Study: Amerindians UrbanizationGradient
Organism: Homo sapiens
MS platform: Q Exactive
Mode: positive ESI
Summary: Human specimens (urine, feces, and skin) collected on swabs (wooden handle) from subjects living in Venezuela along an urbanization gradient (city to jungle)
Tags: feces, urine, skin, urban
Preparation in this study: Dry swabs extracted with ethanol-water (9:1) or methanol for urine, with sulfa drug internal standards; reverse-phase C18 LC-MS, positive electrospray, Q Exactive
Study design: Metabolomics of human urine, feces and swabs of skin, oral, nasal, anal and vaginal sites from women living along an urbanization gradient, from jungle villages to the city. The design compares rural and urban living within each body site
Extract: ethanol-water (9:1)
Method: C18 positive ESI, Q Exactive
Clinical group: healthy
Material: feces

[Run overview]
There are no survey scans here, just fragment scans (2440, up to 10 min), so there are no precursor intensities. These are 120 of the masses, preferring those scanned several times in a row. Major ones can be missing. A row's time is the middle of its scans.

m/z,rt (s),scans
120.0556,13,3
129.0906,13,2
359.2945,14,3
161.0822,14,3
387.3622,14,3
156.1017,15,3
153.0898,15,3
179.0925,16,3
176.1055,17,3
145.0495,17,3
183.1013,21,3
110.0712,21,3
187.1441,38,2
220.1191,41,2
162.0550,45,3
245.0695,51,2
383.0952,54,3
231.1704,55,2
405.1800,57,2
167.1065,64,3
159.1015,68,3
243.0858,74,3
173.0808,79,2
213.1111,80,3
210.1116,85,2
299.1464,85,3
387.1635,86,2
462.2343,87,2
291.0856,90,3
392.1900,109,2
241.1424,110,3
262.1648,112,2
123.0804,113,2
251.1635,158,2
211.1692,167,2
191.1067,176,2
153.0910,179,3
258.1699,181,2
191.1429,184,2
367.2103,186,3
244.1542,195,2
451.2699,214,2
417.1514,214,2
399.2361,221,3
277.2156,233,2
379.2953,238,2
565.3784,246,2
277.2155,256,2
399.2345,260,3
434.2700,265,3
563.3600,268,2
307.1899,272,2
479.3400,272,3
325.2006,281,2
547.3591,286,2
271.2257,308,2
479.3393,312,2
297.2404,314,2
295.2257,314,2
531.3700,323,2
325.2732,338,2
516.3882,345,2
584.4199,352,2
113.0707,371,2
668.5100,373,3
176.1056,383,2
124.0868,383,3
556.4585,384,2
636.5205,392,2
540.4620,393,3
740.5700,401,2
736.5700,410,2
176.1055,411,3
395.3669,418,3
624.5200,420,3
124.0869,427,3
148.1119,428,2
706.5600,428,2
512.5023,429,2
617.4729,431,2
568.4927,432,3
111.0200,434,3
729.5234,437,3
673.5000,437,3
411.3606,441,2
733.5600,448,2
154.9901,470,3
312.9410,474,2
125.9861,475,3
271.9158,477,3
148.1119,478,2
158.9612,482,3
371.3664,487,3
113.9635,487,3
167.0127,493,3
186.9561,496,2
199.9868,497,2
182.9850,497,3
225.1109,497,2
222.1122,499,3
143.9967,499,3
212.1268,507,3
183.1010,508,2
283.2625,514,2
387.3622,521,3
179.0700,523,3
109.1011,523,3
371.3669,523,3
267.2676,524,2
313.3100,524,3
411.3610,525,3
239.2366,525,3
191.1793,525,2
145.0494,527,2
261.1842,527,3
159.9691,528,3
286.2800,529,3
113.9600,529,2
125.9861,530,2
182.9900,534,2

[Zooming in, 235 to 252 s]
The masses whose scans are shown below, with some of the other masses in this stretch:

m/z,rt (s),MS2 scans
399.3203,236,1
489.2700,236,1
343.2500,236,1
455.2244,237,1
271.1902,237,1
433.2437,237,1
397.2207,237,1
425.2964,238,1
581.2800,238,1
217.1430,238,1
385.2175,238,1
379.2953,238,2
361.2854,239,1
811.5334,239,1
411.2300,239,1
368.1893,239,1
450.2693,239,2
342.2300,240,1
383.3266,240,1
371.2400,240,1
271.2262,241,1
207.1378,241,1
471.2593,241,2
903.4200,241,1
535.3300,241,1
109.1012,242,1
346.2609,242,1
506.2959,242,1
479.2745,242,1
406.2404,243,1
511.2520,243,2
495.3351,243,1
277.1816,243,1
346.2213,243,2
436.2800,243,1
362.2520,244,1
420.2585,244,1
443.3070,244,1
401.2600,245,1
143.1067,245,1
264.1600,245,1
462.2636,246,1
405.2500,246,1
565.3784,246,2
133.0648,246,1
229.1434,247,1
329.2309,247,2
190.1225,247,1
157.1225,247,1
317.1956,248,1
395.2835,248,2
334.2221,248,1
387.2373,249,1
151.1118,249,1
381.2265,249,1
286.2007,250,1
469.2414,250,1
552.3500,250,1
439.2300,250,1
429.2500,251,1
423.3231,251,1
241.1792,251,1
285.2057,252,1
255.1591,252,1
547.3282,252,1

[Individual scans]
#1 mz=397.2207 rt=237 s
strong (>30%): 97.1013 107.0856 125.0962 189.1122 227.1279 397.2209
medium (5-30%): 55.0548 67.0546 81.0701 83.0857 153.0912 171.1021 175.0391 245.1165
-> Small ions: 171.1021 C9H15O3+, 107.0856 C8H11+, 97.1013 C7H13+, 83.0857 C6H11+, 81.0701 C6H9+, 67.0546 C5H7+, 55.0548 C4H7+.

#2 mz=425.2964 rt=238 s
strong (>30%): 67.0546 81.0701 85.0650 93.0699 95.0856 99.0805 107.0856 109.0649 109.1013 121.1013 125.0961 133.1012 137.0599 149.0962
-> Small ions: 149.0962 C10H13O+, 109.1013 C8H13+, 109.0649 C7H9O+, 107.0856 C8H11+, 99.0805 C6H11O+, 95.0856 C7H11+, 93.0699 C7H9+, 85.0650 C5H9O+, 81.0701 C6H9+, 67.0546 C5H7+.

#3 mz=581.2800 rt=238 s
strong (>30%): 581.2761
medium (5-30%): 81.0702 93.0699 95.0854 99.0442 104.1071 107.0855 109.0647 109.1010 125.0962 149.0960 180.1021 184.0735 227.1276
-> Small ions: 109.1010 C8H13+, 107.0855 C8H11+, 104.1071 C5H14NO+, 99.0442 C5H7O2+, 95.0854 C7H11+, 93.0699 C7H9+, 81.0702 C6H9+. Commonly read as 104.1071 (choline), though other structures fit.

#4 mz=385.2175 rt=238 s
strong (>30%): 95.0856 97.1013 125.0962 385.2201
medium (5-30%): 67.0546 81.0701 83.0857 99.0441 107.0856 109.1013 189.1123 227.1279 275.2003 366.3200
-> Small ions: 109.1013 C8H13+, 107.0856 C8H11+, 99.0441 C5H7O2+, 97.1013 C7H13+, 95.0856 C7H11+, 83.0857 C6H11+, 81.0701 C6H9+, 67.0546 C5H7+.

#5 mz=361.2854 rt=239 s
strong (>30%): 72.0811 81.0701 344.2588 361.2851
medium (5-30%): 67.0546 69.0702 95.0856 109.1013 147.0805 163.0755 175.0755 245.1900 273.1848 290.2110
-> Ion formula probably C22H37N2O2+. (p = 0.52).
Assigned peaks:
- 361.2851 = C22H37N2O2+ (precursor)
- 344.2588 = C22H34NO2+ loss of NH3
- 290.2110 = C18H28NO2+ loss of C4H9N
- 273.1848 = C18H25O2+ loss of C4H12N2
- 245.1900 = C17H25O+
- 175.0755 = C11H11O2+
- 163.0755 = C10H11O2+
- 147.0805 = C10H11O+
- 109.1013 = C8H13+
- 95.0856 = C7H11+
- 81.0701 = C6H9+
- 72.0811 = C4H10N+
- 69.0702 = C5H9+
- 67.0546 = C5H7+

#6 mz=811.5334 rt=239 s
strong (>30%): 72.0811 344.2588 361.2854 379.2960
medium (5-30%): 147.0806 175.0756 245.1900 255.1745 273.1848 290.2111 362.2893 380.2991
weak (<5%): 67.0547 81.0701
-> Tentatively Norcholic acid, CC(CC(=O)O)C1CCC2C3C(O)CC4CC(O)CCC4(C)C3CC(O)C12C or a related isomer (C23H38O5, [2M+Na]+). This ion alone may not settle the call. (p = 0.55).
Assigned peaks:
- 379.2960 = C25H40NaO+
- 273.1848 = C18H25O2+
- 255.1745 = C18H23O+
- 245.1900 = C17H25O+
- 175.0756 = C11H11O2+
- 147.0806 = C10H11O+
- 81.0701 = C6H9+
- 67.0547 = C5H7+

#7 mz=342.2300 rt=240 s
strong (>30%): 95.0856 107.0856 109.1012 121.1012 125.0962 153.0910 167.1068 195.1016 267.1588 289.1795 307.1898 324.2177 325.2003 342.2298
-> Small ions: 109.1012 C8H13+, 107.0856 C8H11+, 95.0856 C7H11+.

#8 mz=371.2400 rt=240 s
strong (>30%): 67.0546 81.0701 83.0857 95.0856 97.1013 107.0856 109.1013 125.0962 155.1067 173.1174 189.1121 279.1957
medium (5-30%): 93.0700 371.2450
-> Small ions: 173.1174 C9H17O3+, 155.1067 C9H15O2+, 109.1013 C8H13+, 107.0856 C8H11+, 97.1013 C7H13+, 95.0856 C7H11+, 93.0700 C7H9+, 83.0857 C6H11+, 81.0701 C6H9+, 67.0546 C5H7+. Tentative formulas, best first: C18H36NaO6+, score 0.08.

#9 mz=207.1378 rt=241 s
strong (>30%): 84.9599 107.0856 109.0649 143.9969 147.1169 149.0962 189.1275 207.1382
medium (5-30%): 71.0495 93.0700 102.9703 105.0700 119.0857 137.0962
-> Ion formula C13H19O2+; adduct and structure open. (p = 1.00).
Assigned peaks:
- 207.1382 = C13H19O2+ (precursor)
- 189.1275 = C13H17O+ loss of H2O
- 149.0962 = C10H13O+ loss of C3H6O
- 147.1169 = C11H15+ loss of C2H4O2
- 137.0962 = C9H13O+ loss of C4H6O
- 119.0857 = C9H11+ loss of C4H8O2
- 109.0649 = C7H9O+ loss of C6H10O
- 107.0856 = C8H11+
- 105.0700 = C8H9+
- 93.0700 = C7H9+
- 71.0495 = C4H7O+

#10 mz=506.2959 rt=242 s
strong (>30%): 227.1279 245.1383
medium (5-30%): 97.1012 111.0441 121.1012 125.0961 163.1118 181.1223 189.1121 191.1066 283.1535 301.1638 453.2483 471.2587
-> Ion formula probably C24H44NO10+. (p = 0.88).
Assigned peaks:
- 471.2587 = C24H39O9+ loss of H2O + NH3
- 453.2483 = C24H37O8+ loss of 2 H2O + NH3
- 301.1638 = C15H25O6+
- 283.1535 = C15H23O5+
- 245.1383 = C12H21O5+
- 227.1279 = C12H19O4+
- 191.1066 = C12H15O2+
- 189.1121 = C9H17O4+
- 181.1223 = C11H17O2+
- 163.1118 = C11H15O+
- 111.0441 = C6H7O2+
- 97.1012 = C7H13+

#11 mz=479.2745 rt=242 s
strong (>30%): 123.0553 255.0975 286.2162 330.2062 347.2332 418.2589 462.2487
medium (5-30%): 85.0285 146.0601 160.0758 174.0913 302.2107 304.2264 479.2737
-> Ion formula probably C25H39N2O7+. (p = 0.88).
Assigned peaks:
- 479.2737 = C25H39N2O7+ (precursor)
- 462.2487 = C25H36NO7+ loss of NH3
- 418.2589 = C24H36NO5+ loss of CH3NO2
- 347.2332 = C20H31N2O3+
- 330.2062 = C20H28NO3+
- 304.2264 = C19H30NO2+
- 302.2107 = C19H28NO2+
- 286.2162 = C19H28NO+
- 255.0975 = C11H15N2O5+
- 174.0913 = C11H12NO+
- 160.0758 = C10H10NO+
- 146.0601 = C9H8NO+
- 123.0553 = C6H7N2O+
- 85.0285 = C4H5O2+

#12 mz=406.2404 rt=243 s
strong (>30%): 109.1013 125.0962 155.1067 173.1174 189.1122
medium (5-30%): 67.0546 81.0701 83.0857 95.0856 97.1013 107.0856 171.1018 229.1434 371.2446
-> Small ions: 173.1174 C9H17O3+, 171.1018 C9H15O3+, 155.1067 C9H15O2+, 109.1013 C8H13+, 107.0856 C8H11+, 97.1013 C7H13+, 95.0856 C7H11+, 83.0857 C6H11+, 81.0701 C6H9+, 67.0546 C5H7+.

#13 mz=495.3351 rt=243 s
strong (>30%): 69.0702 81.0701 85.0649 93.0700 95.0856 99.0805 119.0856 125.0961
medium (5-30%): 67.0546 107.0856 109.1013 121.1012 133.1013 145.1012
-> Small ions: 145.1012 C11H13+, 119.0856 C9H11+, 109.1013 C8H13+, 107.0856 C8H11+, 99.0805 C6H11O+, 95.0856 C7H11+, 93.0700 C7H9+, 85.0649 C5H9O+, 81.0701 C6H9+, 69.0702 C5H9+, 67.0546 C5H7+. Tentative formulas, best first: C25H51O7S+, score 0.17.

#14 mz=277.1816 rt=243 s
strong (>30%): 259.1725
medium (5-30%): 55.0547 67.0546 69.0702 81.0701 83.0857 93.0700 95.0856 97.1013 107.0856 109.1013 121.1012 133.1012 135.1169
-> Ion formula probably C17H25O3+. (p = 0.87).
Assigned peaks:
- 109.1013 = C8H13+
- 107.0856 = C8H11+
- 97.1013 = C7H13+
- 95.0856 = C7H11+
- 93.0700 = C7H9+
- 83.0857 = C6H11+
- 81.0701 = C6H9+
- 69.0702 = C5H9+
- 67.0546 = C5H7+
- 55.0547 = C4H7+

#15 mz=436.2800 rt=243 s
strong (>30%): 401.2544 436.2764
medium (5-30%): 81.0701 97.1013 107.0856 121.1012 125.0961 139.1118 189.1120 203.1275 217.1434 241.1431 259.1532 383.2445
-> Small ions: 139.1118 C9H15O+, 107.0856 C8H11+, 97.1013 C7H13+, 81.0701 C6H9+.

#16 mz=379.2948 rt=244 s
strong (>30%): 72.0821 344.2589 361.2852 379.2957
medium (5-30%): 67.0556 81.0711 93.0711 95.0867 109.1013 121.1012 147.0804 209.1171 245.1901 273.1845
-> C22H39N2O3+; most likely C22H38N2O3 as [M+H]+. No structure assigned. (p = 0.71).
Assigned peaks:
- 379.2957 = C22H39N2O3+ (precursor)
- 361.2852 = C22H37N2O2+ loss of H2O
- 344.2589 = C22H34NO2+ loss of H2O + NH3
- 245.1901 = C17H25O+
- 209.1171 = C12H17O3+
- 147.0804 = C10H11O+
- 109.1013 = C8H13+

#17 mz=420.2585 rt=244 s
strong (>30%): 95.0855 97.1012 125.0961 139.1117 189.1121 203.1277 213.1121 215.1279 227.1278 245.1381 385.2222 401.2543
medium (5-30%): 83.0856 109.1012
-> Ion formula probably C20H38NO8+.
Assigned peaks:
- 385.2222 = C20H33O7+ loss of H2O + NH3
- 245.1381 = C12H21O5+
- 227.1278 = C12H19O4+
- 215.1279 = C11H19O4+
- 213.1121 = C11H17O4+
- 203.1277 = C10H19O4+
- 189.1121 = C9H17O4+
- 139.1117 = C9H15O+
- 109.1012 = C8H13+
- 97.1012 = C7H13+
- 95.0855 = C7H11+
- 83.0856 = C6H11+

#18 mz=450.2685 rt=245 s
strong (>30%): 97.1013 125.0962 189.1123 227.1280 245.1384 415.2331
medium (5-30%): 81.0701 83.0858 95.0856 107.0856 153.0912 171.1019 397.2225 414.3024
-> Ion formula probably C21H40NO9+.
Assigned peaks:
- 415.2331 = C21H35O8+ loss of H2O + NH3
- 397.2225 = C21H33O7+ loss of 2 H2O + NH3
- 245.1384 = C12H21O5+
- 227.1280 = C12H19O4+
- 189.1123 = C9H17O4+
- 171.1019 = C9H15O3+
- 153.0912 = C9H13O2+
- 107.0856 = C8H11+
- 97.1013 = C7H13+
- 95.0856 = C7H11+
- 83.0858 = C6H11+
- 81.0701 = C6H9+

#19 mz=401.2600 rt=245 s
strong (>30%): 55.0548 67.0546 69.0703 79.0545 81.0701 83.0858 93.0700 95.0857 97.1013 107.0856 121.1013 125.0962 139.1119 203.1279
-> Small ions: 139.1119 C9H15O+, 107.0856 C8H11+, 97.1013 C7H13+, 95.0857 C7H11+, 93.0700 C7H9+, 83.0858 C6H11+, 81.0701 C6H9+, 79.0545 C6H7+, 69.0703 C5H9+, 67.0546 C5H7+, 55.0548 C4H7+.

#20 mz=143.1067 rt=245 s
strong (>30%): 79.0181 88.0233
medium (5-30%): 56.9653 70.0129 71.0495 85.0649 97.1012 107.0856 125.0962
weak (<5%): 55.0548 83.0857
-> C8H15O2+; most likely C8H14O2 as [M+H]+. No structure assigned. Much of the strong signal is not assigned to this ion.

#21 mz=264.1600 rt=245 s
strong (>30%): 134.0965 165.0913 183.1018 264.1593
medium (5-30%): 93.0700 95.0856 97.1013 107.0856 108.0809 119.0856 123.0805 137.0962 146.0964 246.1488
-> Ion formula C15H22NO3+; adduct and structure open. (p = 0.99).
Assigned peaks:
- 264.1593 = C15H22NO3+ (precursor)
- 246.1488 = C15H20NO2+ loss of H2O
- 183.1018 = C10H15O3+ loss of C5H7N
- 165.0913 = C10H13O2+ loss of C5H9NO
- 146.0964 = C10H12N+
- 137.0962 = C9H13O+
- 134.0965 = C9H12N+
- 119.0856 = C9H11+
- 108.0809 = C7H10N+
- 107.0856 = C8H11+
- 97.1013 = C7H13+
- 95.0856 = C7H11+
- 93.0700 = C7H9+

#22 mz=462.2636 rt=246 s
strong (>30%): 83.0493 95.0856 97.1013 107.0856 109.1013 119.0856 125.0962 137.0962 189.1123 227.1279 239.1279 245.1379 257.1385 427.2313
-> Small ions: 137.0962 C9H13O+, 119.0856 C9H11+, 109.1013 C8H13+, 107.0856 C8H11+, 97.1013 C7H13+, 95.0856 C7H11+, 83.0493 C5H7O+.

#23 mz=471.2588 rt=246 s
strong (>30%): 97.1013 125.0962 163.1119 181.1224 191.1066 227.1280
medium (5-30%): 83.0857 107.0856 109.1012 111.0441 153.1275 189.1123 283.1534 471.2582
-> Ion formula probably C24H39O9+. (p = 0.88).
Assigned peaks:
- 471.2582 = C24H39O9+ (precursor)
- 283.1534 = C15H23O5+
- 227.1280 = C12H19O4+
- 191.1066 = C12H15O2+
- 189.1123 = C9H17O4+
- 181.1224 = C11H17O2+
- 163.1119 = C11H15O+
- 153.1275 = C10H17O+
- 111.0441 = C6H7O2+
- 109.1012 = C8H13+
- 107.0856 = C8H11+
- 97.1013 = C7H13+
- 83.0857 = C6H11+

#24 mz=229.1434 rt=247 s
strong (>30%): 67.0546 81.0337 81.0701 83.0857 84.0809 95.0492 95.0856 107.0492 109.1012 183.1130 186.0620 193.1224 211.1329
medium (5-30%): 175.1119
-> Mass differences fit H2O to 211.1329, 2 H2O to 193.1224, 3 H2O to 175.1119, C6H10O4 to 83.0857. Small ions: 109.1012 C8H13+, 95.0856 C7H11+, 95.0492 C6H7O+, 84.0809 C5H10N+, 83.0857 C6H11+, 81.0701 C6H9+, 81.0337 C5H5O+, 67.0546 C5H7+. Commonly read as 84.0809 (lysine or pipecolate immonium), though other structures fit.

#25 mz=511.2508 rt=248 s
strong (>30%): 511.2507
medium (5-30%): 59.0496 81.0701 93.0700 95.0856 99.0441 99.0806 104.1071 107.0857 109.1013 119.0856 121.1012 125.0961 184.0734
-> Small ions: 119.0856 C9H11+, 109.1013 C8H13+, 107.0857 C8H11+, 104.1071 C5H14NO+, 99.0806 C6H11O+, 99.0441 C5H7O2+, 95.0856 C7H11+, 93.0700 C7H9+, 81.0701 C6H9+, 59.0496 C3H7O+. Commonly read as 104.1071 (choline), though other structures fit.

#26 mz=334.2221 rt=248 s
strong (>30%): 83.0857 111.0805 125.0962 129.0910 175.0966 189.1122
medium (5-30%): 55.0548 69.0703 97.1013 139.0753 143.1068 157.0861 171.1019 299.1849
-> C16H32NO6+; most likely C16H28O6 as [M+NH4]+. No structure assigned. (p = 0.98).
Assigned peaks:
- 299.1849 = C16H27O5+ loss of H2O + NH3
- 189.1122 = C9H17O4+
- 175.0966 = C8H15O4+
- 171.1019 = C9H15O3+
- 157.0861 = C8H13O3+
- 143.1068 = C8H15O2+
- 139.0753 = C8H11O2+
- 129.0910 = C7H13O2+
- 111.0805 = C7H11O+
- 97.1013 = C7H13+
- 83.0857 = C6H11+
- 69.0703 = C5H9+
- 55.0548 = C4H7+

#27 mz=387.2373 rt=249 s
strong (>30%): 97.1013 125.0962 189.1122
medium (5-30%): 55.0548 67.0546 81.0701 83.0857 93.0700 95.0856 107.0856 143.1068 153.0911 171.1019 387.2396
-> Ion formula C20H35O7+; adduct and structure open. (p = 1.00).
Assigned peaks:
- 387.2396 = C20H35O7+ (precursor)
- 189.1122 = C9H17O4+
- 171.1019 = C9H15O3+
- 153.0911 = C9H13O2+
- 143.1068 = C8H15O2+
- 107.0856 = C8H11+
- 97.1013 = C7H13+
- 95.0856 = C7H11+
- 93.0700 = C7H9+
- 83.0857 = C6H11+
- 81.0701 = C6H9+
- 67.0546 = C5H7+
- 55.0548 = C4H7+

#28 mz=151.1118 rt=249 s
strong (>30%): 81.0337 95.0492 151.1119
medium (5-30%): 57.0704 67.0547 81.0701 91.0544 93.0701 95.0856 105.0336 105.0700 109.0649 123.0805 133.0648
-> Ion formula C10H15O+; adduct and structure open. (p = 1.00).
Assigned peaks:
- 151.1119 = C10H15O+ (precursor)
- 109.0649 = C7H9O+ loss of C3H6
- 105.0700 = C8H9+ loss of C2H6O
- 95.0856 = C7H11+ loss of C3H4O
- 95.0492 = C6H7O+ loss of C4H8
- 93.0701 = C7H9+ loss of C3H6O
- 91.0544 = C7H7+ loss of C3H8O
- 81.0701 = C6H9+ loss of C4H6O
- 81.0337 = C5H5O+ loss of C5H10
- 67.0547 = C5H7+ loss of C5H8O
- 57.0704 = C4H9+ loss of C6H6O

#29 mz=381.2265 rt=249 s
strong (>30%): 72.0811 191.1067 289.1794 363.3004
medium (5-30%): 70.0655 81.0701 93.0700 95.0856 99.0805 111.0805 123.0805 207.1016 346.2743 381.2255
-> Small ions: 111.0805 C7H11O+, 99.0805 C6H11O+, 95.0856 C7H11+, 93.0700 C7H9+, 81.0701 C6H9+, 72.0811 C4H10N+, 70.0655 C4H8N+. Commonly read as 70.0655 (proline immonium), though other structures fit.

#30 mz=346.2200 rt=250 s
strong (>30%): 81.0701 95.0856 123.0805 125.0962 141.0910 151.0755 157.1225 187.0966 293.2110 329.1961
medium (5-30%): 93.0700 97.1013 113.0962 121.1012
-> C17H32NO6+; most likely C17H28O6 as [M+NH4]+. No structure assigned. (p = 0.90).
Assigned peaks:
- 329.1961 = C17H29O6+ loss of NH3
- 187.0966 = C9H15O4+
- 157.1225 = C9H17O2+
- 151.0755 = C9H11O2+
- 141.0910 = C8H13O2+
- 113.0962 = C7H13O+
- 97.1013 = C7H13+
- 95.0856 = C7H11+
- 93.0700 = C7H9+
- 81.0701 = C6H9+

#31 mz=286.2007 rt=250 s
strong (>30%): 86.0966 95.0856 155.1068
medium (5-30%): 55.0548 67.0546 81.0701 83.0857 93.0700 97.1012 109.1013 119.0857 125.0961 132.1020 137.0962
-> Ion formula C15H28NO4+; adduct and structure open. (p = 1.00). Class: Carboxylic acids and derivatives.
Assigned peaks:
- 155.1068 = C9H15O2+
- 137.0962 = C9H13O+
- 132.1020 = C6H14NO2+
- 119.0857 = C9H11+
- 109.1013 = C8H13+
- 97.1012 = C7H13+
- 95.0856 = C7H11+
- 93.0700 = C7H9+
- 86.0966 = C5H12N+
- 83.0857 = C6H11+
- 81.0701 = C6H9+
- 67.0546 = C5H7+
- 55.0548 = C4H7+

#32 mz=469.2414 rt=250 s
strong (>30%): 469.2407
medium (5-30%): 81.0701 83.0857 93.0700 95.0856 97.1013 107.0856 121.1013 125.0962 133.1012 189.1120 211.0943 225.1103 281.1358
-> C22H38NaO9+; most likely C22H38O9 as [M+Na]+. No structure assigned. (p = 0.89).
Assigned peaks:
- 469.2407 = C22H38NaO9+ (precursor)
- 281.1358 = C13H22NaO5+
- 225.1103 = C10H18NaO4+
- 211.0943 = C9H16NaO4+
- 189.1120 = C9H17O4+
- 107.0856 = C8H11+
- 97.1013 = C7H13+
- 95.0856 = C7H11+
- 93.0700 = C7H9+
- 83.0857 = C6H11+
- 81.0701 = C6H9+

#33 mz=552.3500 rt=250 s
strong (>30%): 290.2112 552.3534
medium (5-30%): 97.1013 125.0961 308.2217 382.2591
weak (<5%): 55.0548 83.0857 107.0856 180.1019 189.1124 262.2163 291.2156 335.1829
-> Small ions: 107.0856 C8H11+, 97.1013 C7H13+, 83.0857 C6H11+, 55.0548 C4H7+. Tentative formulas, best first: C30H50NO8+, score 0.23.

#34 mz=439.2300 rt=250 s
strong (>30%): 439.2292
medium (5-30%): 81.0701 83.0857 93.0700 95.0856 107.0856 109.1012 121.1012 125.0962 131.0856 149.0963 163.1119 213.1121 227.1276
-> C21H36NaO8+; most likely C21H36O8 as [M+Na]+. No structure assigned. A better scan would help confirm this. (p = 0.91).
Assigned peaks:
- 439.2292 = C21H36NaO8+ (precursor)
- 227.1276 = C12H19O4+
- 213.1121 = C11H17O4+
- 163.1119 = C11H15O+
- 149.0963 = C10H13O+
- 131.0856 = C10H11+
- 109.1012 = C8H13+
- 107.0856 = C8H11+
- 95.0856 = C7H11+
- 93.0700 = C7H9+
- 83.0857 = C6H11+
- 81.0701 = C6H9+

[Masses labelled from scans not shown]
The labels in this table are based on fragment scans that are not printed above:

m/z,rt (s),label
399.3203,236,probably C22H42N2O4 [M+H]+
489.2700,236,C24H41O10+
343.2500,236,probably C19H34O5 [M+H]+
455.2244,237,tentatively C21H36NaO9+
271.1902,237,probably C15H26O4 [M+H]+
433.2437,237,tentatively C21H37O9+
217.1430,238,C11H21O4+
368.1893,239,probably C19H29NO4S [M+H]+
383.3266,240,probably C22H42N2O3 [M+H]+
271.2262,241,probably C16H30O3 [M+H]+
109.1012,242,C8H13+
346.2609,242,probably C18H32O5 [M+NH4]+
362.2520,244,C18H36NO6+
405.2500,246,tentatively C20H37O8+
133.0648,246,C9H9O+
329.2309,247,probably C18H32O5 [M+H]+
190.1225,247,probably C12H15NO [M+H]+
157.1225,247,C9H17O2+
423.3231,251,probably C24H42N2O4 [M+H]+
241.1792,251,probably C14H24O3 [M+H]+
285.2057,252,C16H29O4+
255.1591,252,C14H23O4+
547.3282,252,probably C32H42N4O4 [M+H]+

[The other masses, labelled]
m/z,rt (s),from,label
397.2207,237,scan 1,unknown
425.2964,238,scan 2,unknown
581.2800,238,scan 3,unknown
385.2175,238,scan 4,unknown
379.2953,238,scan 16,probably C22H38N2O3 [M+H]+
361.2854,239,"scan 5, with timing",probably [M+H-H2O]+ of the molecule that gives 379.2953 (C22H38N2O3)
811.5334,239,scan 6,"tentatively Norcholic acid or an isomer, C23H38O5 [2M+Na]+"
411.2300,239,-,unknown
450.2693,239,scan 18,tentatively C21H40NO9+
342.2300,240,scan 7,unknown
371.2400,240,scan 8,unknown
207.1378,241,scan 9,C13H19O2+
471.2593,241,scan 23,tentatively C24H39O9+
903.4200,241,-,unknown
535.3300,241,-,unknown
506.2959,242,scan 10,tentatively C24H44NO10+
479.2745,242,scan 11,tentatively C25H39N2O7+
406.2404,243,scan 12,unknown
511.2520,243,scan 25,unknown
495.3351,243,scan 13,unknown
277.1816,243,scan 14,tentatively C17H25O3+
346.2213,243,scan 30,probably C17H28O6 [M+NH4]+
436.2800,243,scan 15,unknown
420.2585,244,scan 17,tentatively C20H38NO8+
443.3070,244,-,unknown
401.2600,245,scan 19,unknown
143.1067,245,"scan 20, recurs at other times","probably C8H14O2 [M+H]+ (the spectrum may be mixed) (perhaps background, or a peak's tail)"
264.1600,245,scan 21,C15H22NO3+
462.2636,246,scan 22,unknown
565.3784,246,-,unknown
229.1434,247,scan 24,unknown
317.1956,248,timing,probably [M+H]+ of the molecule that gives 334.2221 (C16H28O6)
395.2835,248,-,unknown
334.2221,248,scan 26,probably C16H28O6 [M+NH4]+
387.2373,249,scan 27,C20H35O7+
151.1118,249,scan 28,C10H15O+
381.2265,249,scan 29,unknown
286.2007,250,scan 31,C15H28NO4+
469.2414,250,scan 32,probably C22H38O9 [M+Na]+
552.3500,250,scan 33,unknown
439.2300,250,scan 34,probably C21H36O8 [M+Na]+
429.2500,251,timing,probably [M+H-H2O]+ of the molecule that gives 469.2414 (C22H38O9)

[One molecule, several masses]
- At 238 s, 2 masses probably come from one molecule, C22H38N2O3: 379.2953 [M+H]+ and 361.2854 [M+H-H2O]+.
- At 248 s, 2 masses probably come from one molecule, C16H28O6: 334.2221 [M+NH4]+ and 317.1956 [M+H]+.
- At 250 s, 2 masses probably come from one molecule, C22H38O9: 469.2414 [M+Na]+ and 429.2500 [M+H-H2O]+.